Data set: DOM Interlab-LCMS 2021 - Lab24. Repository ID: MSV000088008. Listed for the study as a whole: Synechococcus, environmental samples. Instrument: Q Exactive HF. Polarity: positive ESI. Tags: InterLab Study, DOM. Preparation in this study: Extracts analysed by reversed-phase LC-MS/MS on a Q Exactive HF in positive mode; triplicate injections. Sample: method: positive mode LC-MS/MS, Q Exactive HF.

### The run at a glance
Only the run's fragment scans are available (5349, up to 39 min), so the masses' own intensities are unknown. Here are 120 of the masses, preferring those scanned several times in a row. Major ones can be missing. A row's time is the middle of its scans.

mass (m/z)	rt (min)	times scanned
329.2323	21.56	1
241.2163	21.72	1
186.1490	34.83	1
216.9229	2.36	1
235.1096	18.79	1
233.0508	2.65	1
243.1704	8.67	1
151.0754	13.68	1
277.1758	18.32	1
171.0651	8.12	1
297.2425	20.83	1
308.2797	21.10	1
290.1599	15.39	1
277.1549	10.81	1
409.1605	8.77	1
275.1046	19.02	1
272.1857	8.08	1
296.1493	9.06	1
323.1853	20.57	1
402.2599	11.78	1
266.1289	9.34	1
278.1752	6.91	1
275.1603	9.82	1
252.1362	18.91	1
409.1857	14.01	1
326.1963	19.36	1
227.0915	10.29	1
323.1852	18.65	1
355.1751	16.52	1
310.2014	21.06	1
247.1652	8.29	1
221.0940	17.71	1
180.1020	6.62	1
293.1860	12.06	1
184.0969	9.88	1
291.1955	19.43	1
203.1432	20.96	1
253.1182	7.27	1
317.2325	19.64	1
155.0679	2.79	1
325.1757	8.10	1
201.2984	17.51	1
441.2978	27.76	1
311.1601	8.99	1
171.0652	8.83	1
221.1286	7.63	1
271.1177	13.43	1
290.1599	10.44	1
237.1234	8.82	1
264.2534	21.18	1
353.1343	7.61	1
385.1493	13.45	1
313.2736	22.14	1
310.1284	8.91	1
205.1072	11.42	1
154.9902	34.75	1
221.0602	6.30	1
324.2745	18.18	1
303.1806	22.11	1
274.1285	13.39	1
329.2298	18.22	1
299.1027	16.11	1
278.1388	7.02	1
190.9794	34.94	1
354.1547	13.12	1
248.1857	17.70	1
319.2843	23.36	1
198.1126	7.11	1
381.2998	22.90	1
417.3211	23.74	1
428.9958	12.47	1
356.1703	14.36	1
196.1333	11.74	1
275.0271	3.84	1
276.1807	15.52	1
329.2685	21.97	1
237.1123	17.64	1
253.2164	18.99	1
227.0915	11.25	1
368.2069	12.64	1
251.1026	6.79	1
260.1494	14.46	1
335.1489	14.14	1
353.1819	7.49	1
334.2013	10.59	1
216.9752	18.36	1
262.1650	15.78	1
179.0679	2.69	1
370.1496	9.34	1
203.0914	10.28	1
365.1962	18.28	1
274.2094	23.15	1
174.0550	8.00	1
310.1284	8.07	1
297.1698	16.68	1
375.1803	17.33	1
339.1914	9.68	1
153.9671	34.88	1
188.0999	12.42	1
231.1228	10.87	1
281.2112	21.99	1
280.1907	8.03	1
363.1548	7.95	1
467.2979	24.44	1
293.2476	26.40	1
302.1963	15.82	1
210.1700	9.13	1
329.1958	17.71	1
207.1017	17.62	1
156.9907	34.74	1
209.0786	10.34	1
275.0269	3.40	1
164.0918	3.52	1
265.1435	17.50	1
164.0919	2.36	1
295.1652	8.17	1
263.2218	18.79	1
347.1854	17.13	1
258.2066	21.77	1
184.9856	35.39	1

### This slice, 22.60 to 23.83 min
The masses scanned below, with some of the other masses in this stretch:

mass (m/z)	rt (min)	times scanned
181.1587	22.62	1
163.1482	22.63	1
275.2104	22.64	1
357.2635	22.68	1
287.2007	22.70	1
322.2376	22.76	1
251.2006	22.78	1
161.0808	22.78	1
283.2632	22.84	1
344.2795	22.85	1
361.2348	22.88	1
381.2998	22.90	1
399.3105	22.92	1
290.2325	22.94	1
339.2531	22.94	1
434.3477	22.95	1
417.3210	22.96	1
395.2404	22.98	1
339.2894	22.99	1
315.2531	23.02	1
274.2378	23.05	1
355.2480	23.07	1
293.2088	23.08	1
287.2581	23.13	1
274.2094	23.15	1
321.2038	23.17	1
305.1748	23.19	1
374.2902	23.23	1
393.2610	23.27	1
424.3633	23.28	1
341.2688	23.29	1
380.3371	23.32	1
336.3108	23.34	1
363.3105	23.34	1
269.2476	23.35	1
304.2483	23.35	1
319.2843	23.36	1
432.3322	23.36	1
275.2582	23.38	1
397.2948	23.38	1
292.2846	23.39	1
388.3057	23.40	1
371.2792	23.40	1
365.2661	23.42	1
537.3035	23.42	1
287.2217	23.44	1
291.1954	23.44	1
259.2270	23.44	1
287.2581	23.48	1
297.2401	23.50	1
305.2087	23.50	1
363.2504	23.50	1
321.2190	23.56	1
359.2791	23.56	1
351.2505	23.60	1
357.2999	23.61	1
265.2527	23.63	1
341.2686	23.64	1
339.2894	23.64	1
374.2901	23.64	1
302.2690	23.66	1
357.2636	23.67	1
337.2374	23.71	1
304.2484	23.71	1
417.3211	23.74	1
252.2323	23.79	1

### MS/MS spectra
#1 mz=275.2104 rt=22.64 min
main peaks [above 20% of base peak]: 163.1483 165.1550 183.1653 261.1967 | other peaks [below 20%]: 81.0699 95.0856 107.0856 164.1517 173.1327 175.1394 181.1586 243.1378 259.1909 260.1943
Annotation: Fragments with one fitting formula: 173.1327 C13H17+, 163.1483 C12H19+, 107.0856 C8H11+, 95.0856 C7H11+, 81.0699 C6H9+.

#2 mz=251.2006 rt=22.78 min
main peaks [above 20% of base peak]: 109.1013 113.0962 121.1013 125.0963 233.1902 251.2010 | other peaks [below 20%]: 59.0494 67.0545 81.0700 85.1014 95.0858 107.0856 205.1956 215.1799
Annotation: Composition C16H27O2+; not identified further. (p = 1.00).
Peaks:
- 251.2010: precursor
- 233.1902: C16H25O+
- 215.1799: C16H23+
- 205.1956: C15H25+
- 125.0963: C8H13O+
- 121.1013: C9H13+
- 113.0962: C7H13O+
- 109.1013: C8H13+
- 107.0856: C8H11+
- 95.0858: C7H11+
- 85.1014: C6H13+
- 81.0700: C6H9+
- 67.0545: C5H7+
- 59.0494: C3H7O+

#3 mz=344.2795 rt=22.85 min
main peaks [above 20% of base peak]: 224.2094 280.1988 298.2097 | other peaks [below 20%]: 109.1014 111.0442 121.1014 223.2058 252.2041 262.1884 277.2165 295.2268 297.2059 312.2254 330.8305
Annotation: Ion C19H38NO4+, likely [M+NH4]+ of C19H34O4; structure open. Some main peaks are unassigned, so the spectrum may be mixed.

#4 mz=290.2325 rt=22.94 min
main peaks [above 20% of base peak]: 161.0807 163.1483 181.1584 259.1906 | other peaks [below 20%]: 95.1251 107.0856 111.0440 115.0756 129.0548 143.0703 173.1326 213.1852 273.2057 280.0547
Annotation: Composition C15H32NO4+; not identified further. (p = 1.00). Class: Fatty Acyls.
Peaks:
- 273.2057: C15H29O4+
- 259.1906: C14H27O4+
- 213.1852: C13H25O2+
- 181.1584: C12H21O+
- 173.1326: C13H17+
- 163.1483: C12H19+
- 161.0807: C7H13O4+
- 143.0703: C7H11O3+
- 129.0548: C6H9O3+
- 115.0756: C6H11O2+
- 111.0440: C6H7O2+
- 107.0856: C8H11+

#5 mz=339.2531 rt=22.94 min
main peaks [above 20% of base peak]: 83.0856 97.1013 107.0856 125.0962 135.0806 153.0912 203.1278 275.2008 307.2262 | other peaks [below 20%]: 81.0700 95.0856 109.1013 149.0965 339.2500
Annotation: Composition C20H35O4+; not identified further. (p = 1.00).
Peaks:
- 339.2500: precursor
- 307.2262: C19H31O3+
- 275.2008: C18H27O2+
- 203.1278: C10H19O4+
- 153.0912: C9H13O2+
- 149.0965: C10H13O+
- 135.0806: C9H11O+
- 125.0962: C8H13O+
- 109.1013: C8H13+
- 107.0856: C8H11+
- 97.1013: C7H13+
- 95.0856: C7H11+
- 83.0856: C6H11+
- 81.0700: C6H9+

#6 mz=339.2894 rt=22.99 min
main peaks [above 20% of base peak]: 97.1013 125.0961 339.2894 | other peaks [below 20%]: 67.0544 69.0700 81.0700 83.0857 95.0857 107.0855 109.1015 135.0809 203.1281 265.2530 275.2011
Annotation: Composition C21H39O3+; not identified further. (p = 1.00). Class: Glycerolipids.
Peaks:
- 339.2894: precursor
- 265.2530: C18H33O+
- 135.0809: C9H11O+
- 125.0961: C8H13O+
- 109.1015: C8H13+
- 107.0855: C8H11+
- 97.1013: C7H13+
- 95.0857: C7H11+
- 83.0857: C6H11+
- 81.0700: C6H9+
- 69.0700: C5H9+
- 67.0544: C5H7+

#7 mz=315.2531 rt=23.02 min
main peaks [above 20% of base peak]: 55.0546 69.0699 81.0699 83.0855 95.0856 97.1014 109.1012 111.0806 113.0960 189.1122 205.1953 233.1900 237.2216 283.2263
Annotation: Ion C18H35O4+, likely [M+H]+ of C18H34O4; structure open. (p = 0.92).
Peaks:
- 283.2263: C17H31O3+
- 237.2216: C16H29O+
- 233.1900: C16H25O+
- 205.1953: C15H25+
- 189.1122: C9H17O4+
- 113.0960: C7H13O+
- 111.0806: C7H11O+
- 109.1012: C8H13+
- 97.1014: C7H13+
- 95.0856: C7H11+
- 83.0855: C6H11+
- 81.0699: C6H9+
- 69.0699: C5H9+
- 55.0546: C4H7+

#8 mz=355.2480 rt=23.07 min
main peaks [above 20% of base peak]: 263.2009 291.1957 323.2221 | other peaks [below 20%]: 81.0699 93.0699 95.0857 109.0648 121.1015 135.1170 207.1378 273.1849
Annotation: Ion C20H35O5+, likely [M+H]+ of C20H34O5; structure open. (p = 0.90).
Peaks:
- 323.2221: C19H31O4+
- 291.1957: C18H27O3+
- 273.1849: C18H25O2+
- 263.2009: C17H27O2+
- 207.1378: C13H19O2+
- 135.1170: C10H15+
- 121.1015: C9H13+
- 109.0648: C7H9O+
- 95.0857: C7H11+
- 93.0699: C7H9+
- 81.0699: C6H9+

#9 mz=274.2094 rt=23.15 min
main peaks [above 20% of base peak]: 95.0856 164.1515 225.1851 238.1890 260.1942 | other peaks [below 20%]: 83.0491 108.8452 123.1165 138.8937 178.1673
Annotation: Ion C15H29O4+, likely [M+H]+ of C15H28O4; structure open. What was isolated is the M+1 isotope of that ion. (p = 0.82)

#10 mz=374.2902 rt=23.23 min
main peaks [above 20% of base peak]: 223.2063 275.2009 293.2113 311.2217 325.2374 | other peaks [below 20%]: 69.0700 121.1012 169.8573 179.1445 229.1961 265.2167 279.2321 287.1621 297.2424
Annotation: Ion C20H40NO5+, likely [M+NH4]+ of C20H36O5; structure open. (p = 0.95).
Peaks:
- 325.2374: C19H33O4+
- 311.2217: C18H31O4+
- 297.2424: C18H33O3+
- 293.2113: C18H29O3+
- 279.2321: C18H31O2+
- 275.2009: C18H27O2+
- 265.2167: C17H29O2+
- 229.1961: C17H25+
- 223.2063: C15H27O+
- 121.1012: C9H13+
- 69.0700: C5H9+

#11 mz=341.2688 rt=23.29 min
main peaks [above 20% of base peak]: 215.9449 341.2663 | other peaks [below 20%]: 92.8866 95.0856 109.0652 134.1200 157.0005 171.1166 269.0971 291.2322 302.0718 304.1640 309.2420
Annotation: Losses from the precursor: CH4O to 309.2420. Fragments with one fitting formula: 109.0652 C7H9O+, 95.0856 C7H11+.

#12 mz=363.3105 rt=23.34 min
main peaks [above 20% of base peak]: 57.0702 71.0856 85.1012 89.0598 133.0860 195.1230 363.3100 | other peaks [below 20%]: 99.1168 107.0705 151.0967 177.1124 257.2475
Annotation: 3,6,9,12-Tetraoxatetracosan-1-ol, C20H42O5, [M+H]+, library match (level 2). SMILES C(CCCCCCCCCCC)OCCOCCOCCOCCO The spectrum does not place double bonds or branches.
Peaks:
- 363.3100: precursor
- 257.2475: C16H33O2+
- 195.1230: C8H19O5+
- 151.0967: C6H15O4+
- 107.0705: C4H11O3+
- 99.1168: C7H15+
- 85.1012: C6H13+
- 71.0856: C5H11+
- 57.0702: C4H9+

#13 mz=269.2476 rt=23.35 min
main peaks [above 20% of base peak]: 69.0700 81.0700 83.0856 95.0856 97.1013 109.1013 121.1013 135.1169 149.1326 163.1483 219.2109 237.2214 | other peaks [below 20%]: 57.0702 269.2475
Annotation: Composition C17H33O2+; not identified further. (p = 1.00). Class: Fatty Acyls.
Peaks:
- 269.2475: precursor
- 237.2214: C16H29O+
- 219.2109: C16H27+
- 135.1169: C10H15+
- 121.1013: C9H13+
- 109.1013: C8H13+
- 97.1013: C7H13+
- 95.0856: C7H11+
- 83.0856: C6H11+
- 81.0700: C6H9+
- 69.0700: C5H9+
- 57.0702: C4H9+

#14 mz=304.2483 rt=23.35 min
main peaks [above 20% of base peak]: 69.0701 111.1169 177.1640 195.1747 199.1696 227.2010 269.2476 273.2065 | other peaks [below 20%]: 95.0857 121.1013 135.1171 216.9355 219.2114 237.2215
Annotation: Ion C16H34NO4+, likely [M+NH4]+ of C16H30O4; structure open. (p = 0.97).
Peaks:
- 273.2065: C15H29O4+
- 227.2010: C14H27O2+
- 199.1696: C12H23O2+
- 195.1747: C13H23O+
- 177.1640: C13H21+
- 135.1171: C10H15+
- 121.1013: C9H13+
- 111.1169: C8H15+
- 95.0857: C7H11+
- 69.0701: C5H9+

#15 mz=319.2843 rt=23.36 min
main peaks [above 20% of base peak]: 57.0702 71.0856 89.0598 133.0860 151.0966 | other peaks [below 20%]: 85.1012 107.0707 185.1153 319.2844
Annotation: Neutral formula C18H38O4 ([M+H]+); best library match Triethylene Glycol Monododecyl Ether, SMILES CCCCCCCCCCCCOCCOCCOCCO. Branching and double-bond position are not determined by this spectrum.
Peaks:
- 319.2844: precursor
- 151.0966: C6H15O4+
- 107.0707: C4H11O3+
- 85.1012: C6H13+
- 71.0856: C5H11+
- 57.0702: C4H9+

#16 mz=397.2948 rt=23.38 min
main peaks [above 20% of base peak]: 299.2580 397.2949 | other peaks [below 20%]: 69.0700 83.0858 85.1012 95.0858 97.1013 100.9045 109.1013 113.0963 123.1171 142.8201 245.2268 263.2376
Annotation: Tentative composition C23H41O5+. (p = 0.55).
Peaks:
- 397.2949: precursor
- 299.2580: C18H35O3+
- 263.2376: C18H31O+
- 245.2268: C18H29+
- 123.1171: C9H15+
- 113.0963: C7H13O+
- 109.1013: C8H13+
- 97.1013: C7H13+
- 95.0858: C7H11+
- 85.1012: C6H13+
- 83.0858: C6H11+
- 69.0700: C5H9+

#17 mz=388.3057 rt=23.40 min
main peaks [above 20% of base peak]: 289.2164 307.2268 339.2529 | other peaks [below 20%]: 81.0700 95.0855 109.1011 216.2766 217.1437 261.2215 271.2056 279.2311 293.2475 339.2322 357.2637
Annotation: Ion C21H42NO5+, likely [M+NH4]+ of C21H38O5; structure open. (p = 0.96). Class: Fatty Acyls.
Peaks:
- 357.2637: C20H37O5+
- 339.2529: C20H35O4+
- 307.2268: C19H31O3+
- 293.2475: C19H33O2+
- 289.2164: C19H29O2+
- 271.2056: C19H27O+
- 261.2215: C18H29O+
- 217.1437: C11H21O4+
- 109.1011: C8H13+
- 95.0855: C7H11+
- 81.0700: C6H9+
Candidates for C21H38O5 [M+NH4]+, with the chance of each:
- dimethyl 10-oxononadecanedioate, COC(=O)CCCCCCCCC(=O)CCCCCCCCC(=O)OC, p=0.17
- dimethyl 2-(7-oxooctyl)undecanedioate, COC(=O)CCCCCCCCC(CCCCCCC(C)=O)C(=O)OC, p=0.07
- dimethyl 2,2,14,14-tetramethyl-8-oxopentadecanedioate, COC(=O)C(C)(C)CCCCCC(=O)CCCCCC(C)(C)C(=O)OC, p=0.05
- something else, p=0.71

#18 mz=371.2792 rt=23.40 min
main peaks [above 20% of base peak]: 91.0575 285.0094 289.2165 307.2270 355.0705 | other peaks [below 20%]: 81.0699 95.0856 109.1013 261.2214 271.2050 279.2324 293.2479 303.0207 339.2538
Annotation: Appears at about the same time as scan 17, and the two masses fit one molecule, C21H38O5, as [M+NH4]+ there and [M+H]+ here. So this ion is probably C21H39O5+.
Peaks:
- 339.2538: C20H35O4+
- 307.2270: C19H31O3+
- 293.2479: C19H33O2+
- 289.2165: C19H29O2+
- 279.2324: C18H31O2+
- 271.2050: C19H27O+
- 261.2214: C18H29O+
- 109.1013: C8H13+
- 95.0856: C7H11+
- 81.0699: C6H9+

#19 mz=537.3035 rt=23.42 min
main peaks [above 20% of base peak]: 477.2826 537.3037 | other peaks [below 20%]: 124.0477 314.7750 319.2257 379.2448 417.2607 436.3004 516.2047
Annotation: Ion C27H46NaO9+, likely [M+Na]+ of C27H46O9; structure open. (p = 0.96).
Peaks:
- 537.3037: precursor
- 477.2826: C25H42NaO7+
- 417.2607: C23H38NaO5+
- 379.2448: C20H36NaO5+
- 319.2257: C18H32NaO3+

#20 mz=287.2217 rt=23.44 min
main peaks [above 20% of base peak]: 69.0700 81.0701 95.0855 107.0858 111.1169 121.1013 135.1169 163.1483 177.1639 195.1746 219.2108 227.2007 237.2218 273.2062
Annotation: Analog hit: 16-hydroxypalmitic acid | O=C(O)CCCCCCCCCCCCCCCO | [M+H]+ | delta +13.9793 | +O -H2. Likely C16H30O4, observed as [M+H]+. The formula is firmer than the structure.
Peaks:
- 195.1746: C13H23O+
- 177.1639: C13H21+
- 135.1169: C10H15+
- 121.1013: C9H13+
- 111.1169: C8H15+
- 107.0858: C8H11+
- 95.0855: C7H11+
- 81.0701: C6H9+
- 69.0700: C5H9+

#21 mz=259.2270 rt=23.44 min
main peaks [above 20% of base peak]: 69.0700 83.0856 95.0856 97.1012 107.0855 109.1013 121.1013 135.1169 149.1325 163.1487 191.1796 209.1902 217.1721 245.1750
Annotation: Level 3: related to the [M+H]+ ion of Methyl 12-hydroxyoctadecanoate, CCCCCCC(O)CCCCCCCCCCC(=O)OC, with -C4H8 (-56.0626 Da). Formula C15H30O3, [M+H]+. Treat the relationship as a lead only.
Peaks:
- 209.1902: C14H25O+
- 191.1796: C14H23+
- 163.1487: C12H19+
- 135.1169: C10H15+
- 121.1013: C9H13+
- 109.1013: C8H13+
- 107.0855: C8H11+
- 97.1012: C7H13+
- 95.0856: C7H11+
- 83.0856: C6H11+
- 69.0700: C5H9+

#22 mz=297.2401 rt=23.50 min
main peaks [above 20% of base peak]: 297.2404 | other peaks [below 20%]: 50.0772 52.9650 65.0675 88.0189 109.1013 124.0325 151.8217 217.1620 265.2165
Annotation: Composition C16H34NaO3+; not identified further. Another ion of the same compound would help confirm this.

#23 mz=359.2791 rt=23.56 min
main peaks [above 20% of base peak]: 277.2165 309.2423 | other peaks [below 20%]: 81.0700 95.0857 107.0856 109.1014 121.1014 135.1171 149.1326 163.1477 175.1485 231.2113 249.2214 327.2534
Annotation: Ion C20H39O5+, likely [M+H]+ of C20H38O5; structure open. (p = 0.95). Class: Fatty Acyls.
Peaks:
- 327.2534: C19H35O4+
- 309.2423: C19H33O3+
- 277.2165: C18H29O2+
- 249.2214: C17H29O+
- 231.2113: C17H27+
- 175.1485: C13H19+
- 163.1477: C12H19+
- 149.1326: C11H17+
- 135.1171: C10H15+
- 121.1014: C9H13+
- 109.1014: C8H13+
- 107.0856: C8H11+
- 95.0857: C7H11+
- 81.0700: C6H9+

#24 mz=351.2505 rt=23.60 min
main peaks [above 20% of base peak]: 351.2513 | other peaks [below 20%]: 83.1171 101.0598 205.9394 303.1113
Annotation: Composition C19H36NaO4+; not identified further. Another ion of the same compound would help confirm this.

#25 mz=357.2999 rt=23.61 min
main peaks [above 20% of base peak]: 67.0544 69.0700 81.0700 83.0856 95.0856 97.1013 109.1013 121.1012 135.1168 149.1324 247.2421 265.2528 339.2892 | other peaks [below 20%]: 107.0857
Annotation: Lipid MG 18:1 (C21H40O4, [M+H]+), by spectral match. The chain is known only by its carbons and double bonds. Class: monoacylglycerol.
Peaks:
- 339.2892: C21H39O3+
- 265.2528: C18H33O+
- 247.2421: C18H31+
- 149.1324: C11H17+
- 135.1168: C10H15+
- 121.1012: C9H13+
- 109.1013: C8H13+
- 107.0857: C8H11+
- 97.1013: C7H13+
- 95.0856: C7H11+
- 83.0856: C6H11+
- 81.0700: C6H9+
- 69.0700: C5H9+
- 67.0544: C5H7+

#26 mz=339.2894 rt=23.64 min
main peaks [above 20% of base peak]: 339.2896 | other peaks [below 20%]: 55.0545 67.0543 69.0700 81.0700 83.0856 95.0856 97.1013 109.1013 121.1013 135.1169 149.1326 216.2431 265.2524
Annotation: Elutes with scan 25, and together they fit one molecule, C21H40O4, as [M+H]+ there and [M+H-H2O]+ here. So this ion is probably C21H39O3+.
Peaks:
- 339.2896: precursor
- 265.2524: C18H33O+
- 149.1326: C11H17+
- 135.1169: C10H15+
- 121.1013: C9H13+
- 109.1013: C8H13+
- 97.1013: C7H13+
- 95.0856: C7H11+
- 83.0856: C6H11+
- 81.0700: C6H9+
- 69.0700: C5H9+
- 67.0543: C5H7+
- 55.0545: C4H7+

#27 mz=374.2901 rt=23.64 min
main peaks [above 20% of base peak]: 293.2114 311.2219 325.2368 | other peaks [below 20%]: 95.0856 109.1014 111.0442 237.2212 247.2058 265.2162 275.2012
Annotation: Composition C20H40NO5+; not identified further. (p = 1.00).
Peaks:
- 325.2368: C19H33O4+
- 311.2219: C18H31O4+
- 293.2114: C18H29O3+
- 275.2012: C18H27O2+
- 265.2162: C17H29O2+
- 247.2058: C17H27O+
- 237.2212: C16H29O+
- 111.0442: C6H7O2+
- 109.1014: C8H13+
- 95.0856: C7H11+

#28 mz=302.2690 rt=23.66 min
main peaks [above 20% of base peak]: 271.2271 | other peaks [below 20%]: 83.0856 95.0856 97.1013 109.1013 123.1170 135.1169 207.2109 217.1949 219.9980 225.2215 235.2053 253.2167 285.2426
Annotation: Composition C17H36NO3+; not identified further. (p = 1.00).
Peaks:
- 285.2426: C17H33O3+
- 271.2271: C16H31O3+
- 253.2167: C16H29O2+
- 235.2053: C16H27O+
- 225.2215: C15H29O+
- 217.1949: C16H25+
- 207.2109: C15H27+
- 135.1169: C10H15+
- 123.1170: C9H15+
- 109.1013: C8H13+
- 97.1013: C7H13+
- 95.0856: C7H11+
- 83.0856: C6H11+

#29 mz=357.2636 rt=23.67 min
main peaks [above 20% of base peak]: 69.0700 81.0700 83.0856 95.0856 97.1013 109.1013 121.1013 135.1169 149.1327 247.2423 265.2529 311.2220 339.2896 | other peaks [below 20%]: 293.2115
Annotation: Ion C20H37O5+, likely [M+H]+ of C20H36O5; structure open. (p = 0.92).
Peaks:
- 311.2220: C18H31O4+
- 293.2115: C18H29O3+
- 265.2529: C18H33O+
- 247.2423: C18H31+
- 149.1327: C11H17+
- 135.1169: C10H15+
- 121.1013: C9H13+
- 109.1013: C8H13+
- 97.1013: C7H13+
- 95.0856: C7H11+
- 83.0856: C6H11+
- 81.0700: C6H9+
- 69.0700: C5H9+

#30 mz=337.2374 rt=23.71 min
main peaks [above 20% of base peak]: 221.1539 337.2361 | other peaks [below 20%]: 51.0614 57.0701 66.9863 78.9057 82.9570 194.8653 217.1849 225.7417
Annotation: Tentative composition C20H33O4+. (p = 0.83).
Peaks:
- 337.2361: precursor
- 221.1539: C14H21O2+
- 57.0701: C4H9+

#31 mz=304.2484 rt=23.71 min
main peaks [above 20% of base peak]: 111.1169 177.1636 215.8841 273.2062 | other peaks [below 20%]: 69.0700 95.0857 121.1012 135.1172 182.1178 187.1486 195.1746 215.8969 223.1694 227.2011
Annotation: Ion C16H34NO4+, likely [M+NH4]+ of C16H30O4; structure open. (p = 0.92).
Peaks:
- 273.2062: C15H29O4+
- 227.2011: C14H27O2+
- 223.1694: C14H23O2+
- 195.1746: C13H23O+
- 187.1486: C14H19+
- 177.1636: C13H21+
- 135.1172: C10H15+
- 121.1012: C9H13+
- 111.1169: C8H15+
- 95.0857: C7H11+
- 69.0700: C5H9+

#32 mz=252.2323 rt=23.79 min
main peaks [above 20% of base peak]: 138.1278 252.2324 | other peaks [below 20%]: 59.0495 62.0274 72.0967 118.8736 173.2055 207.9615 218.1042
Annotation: Ion C16H30NO+, likely [M+H]+ of C16H29NO; structure open. (p = 0.72).
Peaks:
- 252.2324: precursor
- 138.1278: C9H16N+
- 59.0495: C3H7O+

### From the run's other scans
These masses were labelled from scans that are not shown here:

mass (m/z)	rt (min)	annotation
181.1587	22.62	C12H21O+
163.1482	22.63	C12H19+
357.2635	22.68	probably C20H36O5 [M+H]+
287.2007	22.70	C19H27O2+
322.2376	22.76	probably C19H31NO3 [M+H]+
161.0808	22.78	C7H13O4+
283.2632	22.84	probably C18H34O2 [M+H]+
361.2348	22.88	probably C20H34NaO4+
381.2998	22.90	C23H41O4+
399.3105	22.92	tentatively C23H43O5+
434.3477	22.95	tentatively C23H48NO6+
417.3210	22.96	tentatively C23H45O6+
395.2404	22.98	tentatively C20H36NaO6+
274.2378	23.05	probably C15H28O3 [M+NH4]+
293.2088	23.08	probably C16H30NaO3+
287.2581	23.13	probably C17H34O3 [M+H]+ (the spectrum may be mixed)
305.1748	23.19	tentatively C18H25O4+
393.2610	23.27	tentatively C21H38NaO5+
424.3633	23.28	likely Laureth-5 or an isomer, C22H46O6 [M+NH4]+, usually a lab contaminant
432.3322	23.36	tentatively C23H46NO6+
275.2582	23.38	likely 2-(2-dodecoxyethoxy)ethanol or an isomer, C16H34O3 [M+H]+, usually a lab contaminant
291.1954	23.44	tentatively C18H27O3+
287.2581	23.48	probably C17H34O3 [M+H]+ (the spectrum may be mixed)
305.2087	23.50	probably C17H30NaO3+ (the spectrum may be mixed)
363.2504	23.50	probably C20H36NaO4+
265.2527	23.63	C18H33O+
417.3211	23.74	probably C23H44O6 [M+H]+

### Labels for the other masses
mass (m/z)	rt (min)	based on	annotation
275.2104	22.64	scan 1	unknown
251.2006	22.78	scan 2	C16H27O2+
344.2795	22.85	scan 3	probably C19H34O4 [M+NH4]+ (the spectrum may be mixed)
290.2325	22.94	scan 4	C15H32NO4+
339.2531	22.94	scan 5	C20H35O4+
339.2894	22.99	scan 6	C21H39O3+
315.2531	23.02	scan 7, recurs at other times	probably C18H34O4 [M+H]+ (perhaps background, or a peak's tail)
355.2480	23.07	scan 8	probably C20H34O5 [M+H]+
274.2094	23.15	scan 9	perhaps an isotope peak of C15H29O4+
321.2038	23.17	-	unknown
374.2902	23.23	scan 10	probably C20H36O5 [M+NH4]+
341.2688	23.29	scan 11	unknown
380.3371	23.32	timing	probably [M+NH4]+ of the molecule that gives 363.3105 (putatively 3,6,9,12-Tetraoxatetracosan-1-ol or an isomer), usually a lab contaminant
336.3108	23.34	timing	probably [M+NH4]+ of the molecule that gives 319.2843 (putatively Triethylene Glycol Monododecyl Ether or an isomer), usually a lab contaminant
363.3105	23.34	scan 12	putatively 3,6,9,12-Tetraoxatetracosan-1-ol or an isomer, C20H42O5 [M+H]+, usually a lab contaminant
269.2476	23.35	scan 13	C17H33O2+
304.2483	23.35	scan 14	probably C16H30O4 [M+NH4]+
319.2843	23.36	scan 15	putatively Triethylene Glycol Monododecyl Ether or an isomer, C18H38O4 [M+H]+, usually a lab contaminant
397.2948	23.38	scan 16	tentatively C23H41O5+
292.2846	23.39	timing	probably [M+NH4]+ of the molecule that gives 275.2582 (likely 2-(2-dodecoxyethoxy)ethanol or an isomer), usually a lab contaminant
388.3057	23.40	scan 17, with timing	probably [M+NH4]+ of the molecule that gives 371.2792 (C21H38O5)
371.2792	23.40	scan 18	probably C21H38O5 [M+H]+
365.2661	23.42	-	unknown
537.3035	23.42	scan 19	probably C27H46O9 [M+Na]+
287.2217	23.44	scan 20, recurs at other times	probably C16H30O4 [M+H]+ (perhaps background, or a peak's tail)
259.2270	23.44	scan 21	probably C15H30O3 [M+H]+
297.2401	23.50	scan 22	probably C16H34NaO3+
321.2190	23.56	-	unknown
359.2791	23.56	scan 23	probably C20H38O5 [M+H]+
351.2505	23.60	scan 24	probably C19H36NaO4+
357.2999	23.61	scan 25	putatively MG 18:1, C21H40O4 [M+H]+
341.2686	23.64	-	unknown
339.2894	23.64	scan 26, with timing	probably [M+H-H2O]+ of the molecule that gives 357.2999 (putatively MG 18:1)
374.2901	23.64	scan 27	C20H40NO5+
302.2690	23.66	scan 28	C17H36NO3+
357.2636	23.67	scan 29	probably C20H36O5 [M+H]+
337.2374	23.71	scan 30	tentatively C20H33O4+
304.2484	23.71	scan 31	probably C16H30O4 [M+NH4]+
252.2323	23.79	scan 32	probably C16H29NO [M+H]+

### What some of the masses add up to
- At 23.34 min, 2 masses probably come from one molecule, putatively 3,6,9,12-Tetraoxatetracosan-1-ol or an isomer (C20H42O5), usually a lab contaminant: 363.3105 [M+H]+ and 380.3371 [M+NH4]+.
- At 23.36 min, 2 masses probably come from one molecule, putatively Triethylene Glycol Monododecyl Ether or an isomer (C18H38O4), usually a lab contaminant: 319.2843 [M+H]+ and 336.3108 [M+NH4]+.
- At 23.38 min, 2 masses probably come from one molecule, likely 2-(2-dodecoxyethoxy)ethanol or an isomer (C16H34O3), usually a lab contaminant: 275.2582 [M+H]+ and 292.2846 [M+NH4]+.
- At 23.40 min, 2 masses probably come from one molecule, C21H38O5: 371.2792 [M+H]+ and 388.3057 [M+NH4]+.
- At 23.61 min, 2 masses probably come from one molecule, putatively MG 18:1 (C21H40O4): 357.2999 [M+H]+ and 339.2894 [M+H-H2O]+.